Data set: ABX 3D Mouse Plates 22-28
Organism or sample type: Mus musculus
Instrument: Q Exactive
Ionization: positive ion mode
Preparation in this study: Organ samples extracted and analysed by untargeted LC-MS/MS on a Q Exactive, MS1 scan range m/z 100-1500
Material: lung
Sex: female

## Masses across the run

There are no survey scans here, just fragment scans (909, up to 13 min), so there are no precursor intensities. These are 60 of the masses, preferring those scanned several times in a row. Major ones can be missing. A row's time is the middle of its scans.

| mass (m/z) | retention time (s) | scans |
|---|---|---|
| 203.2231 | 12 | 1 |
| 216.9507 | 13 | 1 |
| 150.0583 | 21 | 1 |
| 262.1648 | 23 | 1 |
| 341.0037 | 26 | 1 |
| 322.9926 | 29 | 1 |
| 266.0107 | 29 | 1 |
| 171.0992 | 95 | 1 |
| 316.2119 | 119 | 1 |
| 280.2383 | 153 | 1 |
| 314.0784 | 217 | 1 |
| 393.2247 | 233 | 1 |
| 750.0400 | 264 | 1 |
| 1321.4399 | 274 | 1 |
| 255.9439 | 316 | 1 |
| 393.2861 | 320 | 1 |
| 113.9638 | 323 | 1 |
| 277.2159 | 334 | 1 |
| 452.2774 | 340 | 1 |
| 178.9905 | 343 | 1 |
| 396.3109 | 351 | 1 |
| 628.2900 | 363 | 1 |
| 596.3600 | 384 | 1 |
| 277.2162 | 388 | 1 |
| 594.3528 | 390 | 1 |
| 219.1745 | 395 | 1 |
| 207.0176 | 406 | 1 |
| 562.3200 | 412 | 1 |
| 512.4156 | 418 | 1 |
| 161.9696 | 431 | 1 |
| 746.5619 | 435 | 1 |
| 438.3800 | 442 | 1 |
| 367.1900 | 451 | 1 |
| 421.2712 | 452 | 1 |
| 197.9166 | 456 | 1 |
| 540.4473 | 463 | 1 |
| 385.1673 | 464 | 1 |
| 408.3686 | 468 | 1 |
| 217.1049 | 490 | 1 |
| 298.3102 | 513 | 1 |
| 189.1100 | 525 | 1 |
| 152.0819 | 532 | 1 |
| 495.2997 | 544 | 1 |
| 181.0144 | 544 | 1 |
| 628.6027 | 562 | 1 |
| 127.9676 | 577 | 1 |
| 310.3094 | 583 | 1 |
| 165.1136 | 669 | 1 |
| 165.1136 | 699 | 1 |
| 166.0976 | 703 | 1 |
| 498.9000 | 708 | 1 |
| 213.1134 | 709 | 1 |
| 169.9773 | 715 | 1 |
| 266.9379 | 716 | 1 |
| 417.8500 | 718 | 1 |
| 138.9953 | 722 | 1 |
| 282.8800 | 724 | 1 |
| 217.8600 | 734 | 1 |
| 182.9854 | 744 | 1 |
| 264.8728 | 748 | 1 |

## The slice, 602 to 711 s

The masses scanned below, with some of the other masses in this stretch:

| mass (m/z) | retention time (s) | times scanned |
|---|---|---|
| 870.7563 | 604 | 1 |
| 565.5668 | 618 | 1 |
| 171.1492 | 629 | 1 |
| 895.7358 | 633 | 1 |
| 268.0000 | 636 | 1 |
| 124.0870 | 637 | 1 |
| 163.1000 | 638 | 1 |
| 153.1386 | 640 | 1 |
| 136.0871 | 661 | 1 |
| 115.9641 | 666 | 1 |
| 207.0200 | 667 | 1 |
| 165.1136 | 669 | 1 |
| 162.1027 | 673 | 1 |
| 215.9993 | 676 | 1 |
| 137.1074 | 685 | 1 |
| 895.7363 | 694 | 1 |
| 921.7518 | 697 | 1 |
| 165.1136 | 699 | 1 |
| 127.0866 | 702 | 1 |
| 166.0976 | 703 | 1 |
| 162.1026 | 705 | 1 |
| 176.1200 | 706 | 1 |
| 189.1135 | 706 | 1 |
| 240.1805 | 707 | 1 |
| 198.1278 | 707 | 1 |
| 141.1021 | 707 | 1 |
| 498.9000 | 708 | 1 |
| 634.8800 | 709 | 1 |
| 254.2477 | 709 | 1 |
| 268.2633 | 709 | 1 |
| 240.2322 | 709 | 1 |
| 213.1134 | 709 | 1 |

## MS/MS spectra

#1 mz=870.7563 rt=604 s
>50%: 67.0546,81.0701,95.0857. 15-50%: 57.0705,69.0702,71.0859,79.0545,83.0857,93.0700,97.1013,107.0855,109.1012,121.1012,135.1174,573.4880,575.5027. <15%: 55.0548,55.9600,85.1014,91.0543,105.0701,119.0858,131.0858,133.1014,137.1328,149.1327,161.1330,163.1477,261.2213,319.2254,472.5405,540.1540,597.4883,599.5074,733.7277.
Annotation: [M+NH4]+ of TG 52:5, C55H96O6 (rule-based lipid annotation).
Peak formulas, by exact mass: 55.0548 C4H7+; 57.0705 C4H9+; 67.0546 C5H7+; 69.0702 C5H9+; 71.0859 C5H11+; 79.0545 C6H7+; 81.0701 C6H9+; 83.0857 C6H11+; 85.1014 C6H13+; 91.0543 C7H7+; 93.0700 C7H9+; 95.0857 C7H11+; 97.1013 C7H13+; 105.0701 C8H9+; 107.0855 C8H11+; 109.1012 C8H13+; 119.0858 C9H11+; 121.1012 C9H13+; 131.0858 C10H11+; 133.1014 C10H13+; 135.1174 C10H15+; 137.1328 C10H17+; 149.1327 C11H17+; 161.1330 C12H17+; 163.1477 C12H19+; 261.2213 C18H29O+; 573.4880 C37H65O4+; 575.5027 C37H67O4+; 597.4883 C39H65O4+

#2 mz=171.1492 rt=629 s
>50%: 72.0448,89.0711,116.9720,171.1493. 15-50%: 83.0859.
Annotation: C9H19N2O+; most likely C9H18N2O as [M+H]+. No structure assigned. (p = 0.95).
Peak formulas, by exact mass: 72.0448 C3H6NO+; 83.0859 C6H11+; 89.0711 C3H9N2O+; 171.1493 C9H19N2O+ (precursor)
Candidates for C9H18N2O [M+H]+, with the chance of each: 0.24 3-Cyclohexyl-1,1-dimethylurea, CN(C)C(=O)NC1CCCCC1; 0.76 not listed

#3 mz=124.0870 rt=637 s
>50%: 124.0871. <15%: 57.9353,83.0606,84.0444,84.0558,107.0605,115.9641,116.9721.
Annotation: Ion formula C6H10N3+; adduct and structure open. (p = 1.00). Class: Diazines.
Peak formulas, by exact mass: 83.0606 C4H7N2+; 84.0558 C3H6N3+; 107.0605 C6H7N2+; 124.0871 C6H10N3+ (precursor)

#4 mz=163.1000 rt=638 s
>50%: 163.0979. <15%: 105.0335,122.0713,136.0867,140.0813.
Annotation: Ion formula C8H11N4+; adduct and structure open. (p = 0.92).
Peak formulas, by exact mass: 122.0713 C6H8N3+; 136.0867 C7H10N3+; 163.0979 C8H11N4+ (precursor)

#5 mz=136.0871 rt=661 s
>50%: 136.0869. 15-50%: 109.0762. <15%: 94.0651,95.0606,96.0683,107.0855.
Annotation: Ion formula C7H10N3+; adduct and structure open. (p = 1.00).
Peak formulas, by exact mass: 94.0651 C6H8N+; 95.0606 C5H7N2+; 109.0762 C6H9N2+; 136.0869 C7H10N3+ (precursor)

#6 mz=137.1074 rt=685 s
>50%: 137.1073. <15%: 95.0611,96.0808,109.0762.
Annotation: C8H13N2+; most likely C8H12N2 as [M+H]+. No structure assigned. (p = 0.94).
Peak formulas, by exact mass: 95.0611 C5H7N2+; 96.0808 C6H10N+; 109.0762 C6H9N2+; 137.1073 C8H13N2+ (precursor)
Candidates for C8H12N2 [M+H]+, with the chance of each: 0.22 2-cyclobutyl-1-methylimidazole, Cn1ccnc1C1CCC1; 0.05 1-methyl-4,5,6,7-tetrahydrobenzimidazole, Cn1cnc2c1CCCC2; 0.03 5-cyclobutyl-1-methylpyrazole, Cn1nccc1C1CCC1; 0.70 not listed

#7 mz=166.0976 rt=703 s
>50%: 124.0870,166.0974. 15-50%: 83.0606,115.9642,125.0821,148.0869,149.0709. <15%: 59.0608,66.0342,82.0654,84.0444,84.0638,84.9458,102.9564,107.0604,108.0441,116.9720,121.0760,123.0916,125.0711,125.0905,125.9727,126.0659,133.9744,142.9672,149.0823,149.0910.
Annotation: C8H12N3O+; most likely C8H11N3O as [M+H]+. No structure assigned. (p = 0.86).
Peak formulas, by exact mass: 83.0606 C4H7N2+; 107.0604 C6H7N2+; 124.0870 C6H10N3+; 125.0711 C6H9N2O+; 148.0869 C8H10N3+; 149.0709 C8H9N2O+; 166.0974 C8H12N3O+ (precursor)
Candidates for C8H11N3O [M+H]+, with the chance of each: 0.09 N-(2,5-dimethylpyrimidin-4-yl)acetamide, CC(=O)Nc1nc(C)ncc1C (in silico); 0.04 CC(=O)Nc1cnc(C)nc1C (in silico); 0.04 CC(=O)Nc1nc(C)cnc1C (in silico); 0.83 not listed

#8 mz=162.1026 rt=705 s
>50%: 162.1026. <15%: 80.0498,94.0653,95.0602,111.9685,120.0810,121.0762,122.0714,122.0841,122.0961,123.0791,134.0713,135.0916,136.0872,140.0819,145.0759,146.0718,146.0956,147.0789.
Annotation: Ion formula C9H12N3+; adduct and structure open. (p = 1.00).
Peak formulas, by exact mass: 80.0498 C5H6N+; 94.0653 C6H8N+; 95.0602 C5H7N2+; 120.0810 C8H10N+; 121.0762 C7H9N2+; 122.0714 C6H8N3+; 122.0841 C7H10N2+•; 122.0961 C8H12N+; 123.0791 C6H9N3+•; 134.0713 C7H8N3+; 135.0916 C8H11N2+; 136.0872 C7H10N3+; 145.0759 C9H9N2+; 146.0718 C8H8N3+; 147.0789 C8H9N3+•; 162.1026 C9H12N3+ (precursor)

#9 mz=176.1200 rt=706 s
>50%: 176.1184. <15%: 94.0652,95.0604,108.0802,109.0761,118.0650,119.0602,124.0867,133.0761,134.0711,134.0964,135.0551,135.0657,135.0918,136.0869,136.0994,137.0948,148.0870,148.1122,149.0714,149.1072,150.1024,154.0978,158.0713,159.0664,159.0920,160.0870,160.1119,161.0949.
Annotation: Ion formula C10H14N3+; adduct and structure open. (p = 0.92).
Peak formulas, by exact mass: 94.0652 C6H8N+; 95.0604 C5H7N2+; 108.0802 C7H10N+; 109.0761 C6H9N2+; 118.0650 C8H8N+; 119.0602 C7H7N2+; 124.0867 C6H10N3+; 133.0761 C8H9N2+; 134.0711 C7H8N3+; 134.0964 C9H12N+; 135.0918 C8H11N2+; 136.0869 C7H10N3+; 136.0994 C8H12N2+•; 148.0870 C8H10N3+; 149.1072 C9H13N2+; 150.1024 C8H12N3+; 159.0920 C10H11N2+; 160.0870 C9H10N3+; 161.0949 C9H11N3+•; 176.1184 C10H14N3+ (precursor)

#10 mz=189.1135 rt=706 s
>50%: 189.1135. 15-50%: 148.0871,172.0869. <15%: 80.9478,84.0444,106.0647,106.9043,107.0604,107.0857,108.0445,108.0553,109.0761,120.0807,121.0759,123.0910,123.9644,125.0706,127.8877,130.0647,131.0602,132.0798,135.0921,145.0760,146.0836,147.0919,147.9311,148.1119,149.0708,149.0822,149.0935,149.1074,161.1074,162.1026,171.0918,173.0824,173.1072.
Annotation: Ion formula C10H13N4+; adduct and structure open. May be an in-source fragment. (p = 1.00).
Peak formulas, by exact mass: 107.0604 C6H7N2+; 108.0553 C5H6N3+; 147.0919 C9H11N2+; 148.0871 C8H10N3+; 149.0822 C7H9N4+; 149.1074 C9H13N2+; 162.1026 C9H12N3+; 172.0869 C10H10N3+; 173.0824 C9H9N4+; 189.1135 C10H13N4+ (precursor)

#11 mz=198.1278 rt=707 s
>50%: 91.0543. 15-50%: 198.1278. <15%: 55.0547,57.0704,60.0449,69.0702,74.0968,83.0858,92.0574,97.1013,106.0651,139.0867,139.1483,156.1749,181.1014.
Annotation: Ion formula C14H16N+; adduct and structure open. (p = 1.00). Class: Benzene and substituted derivatives.
Peak formulas, by exact mass: 83.0858 C6H11+; 91.0543 C7H7+; 181.1014 C14H13+; 198.1278 C14H16N+ (precursor)

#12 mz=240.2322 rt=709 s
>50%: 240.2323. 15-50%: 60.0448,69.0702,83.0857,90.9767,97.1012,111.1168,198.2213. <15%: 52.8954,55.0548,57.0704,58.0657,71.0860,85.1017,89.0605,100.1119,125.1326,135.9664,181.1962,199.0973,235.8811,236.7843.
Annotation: Ion formula C15H30NO+; adduct and structure open. (p = 1.00).
Peak formulas, by exact mass: 55.0548 C4H7+; 57.0704 C4H9+; 58.0657 C3H8N+; 60.0448 C2H6NO+; 69.0702 C5H9+; 71.0860 C5H11+; 83.0857 C6H11+; 85.1017 C6H13+; 97.1012 C7H13+; 100.1119 C6H14N+; 111.1168 C8H15+; 125.1326 C9H17+; 181.1962 C13H25+; 198.2213 C13H28N+; 240.2323 C15H30NO+ (precursor)

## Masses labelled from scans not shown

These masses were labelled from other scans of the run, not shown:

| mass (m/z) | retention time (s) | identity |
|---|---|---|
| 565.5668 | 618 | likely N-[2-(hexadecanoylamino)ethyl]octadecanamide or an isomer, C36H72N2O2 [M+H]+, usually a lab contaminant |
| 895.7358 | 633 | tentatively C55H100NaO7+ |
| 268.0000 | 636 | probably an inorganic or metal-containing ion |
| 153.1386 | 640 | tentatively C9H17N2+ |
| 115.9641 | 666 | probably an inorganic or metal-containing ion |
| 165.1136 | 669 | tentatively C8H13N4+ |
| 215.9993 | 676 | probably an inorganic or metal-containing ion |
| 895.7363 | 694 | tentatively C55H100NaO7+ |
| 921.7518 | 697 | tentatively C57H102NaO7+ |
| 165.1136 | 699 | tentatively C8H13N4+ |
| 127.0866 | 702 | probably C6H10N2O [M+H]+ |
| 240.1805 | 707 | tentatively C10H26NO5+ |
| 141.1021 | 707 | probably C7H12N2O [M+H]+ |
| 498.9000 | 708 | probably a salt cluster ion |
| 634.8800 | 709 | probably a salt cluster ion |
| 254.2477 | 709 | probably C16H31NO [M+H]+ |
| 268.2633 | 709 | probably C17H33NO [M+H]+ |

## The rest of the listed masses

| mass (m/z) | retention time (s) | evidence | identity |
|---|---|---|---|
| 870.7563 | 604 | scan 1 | TG 52:5, C55H96O6 [M+NH4]+ |
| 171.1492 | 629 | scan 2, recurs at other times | probably C9H18N2O [M+H]+ (perhaps background, or a peak's tail) |
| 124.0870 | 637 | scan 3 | C6H10N3+ |
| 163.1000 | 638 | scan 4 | C8H11N4+ |
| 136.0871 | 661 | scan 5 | C7H10N3+ |
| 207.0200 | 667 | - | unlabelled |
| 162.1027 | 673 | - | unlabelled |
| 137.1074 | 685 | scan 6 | probably C8H12N2 [M+H]+ |
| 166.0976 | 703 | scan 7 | probably C8H11N3O [M+H]+ |
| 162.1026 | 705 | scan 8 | C9H12N3+ |
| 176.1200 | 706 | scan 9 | C10H14N3+ |
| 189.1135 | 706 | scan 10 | C10H13N4+ |
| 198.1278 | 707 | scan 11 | C14H16N+ |
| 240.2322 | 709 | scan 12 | C15H30NO+ |
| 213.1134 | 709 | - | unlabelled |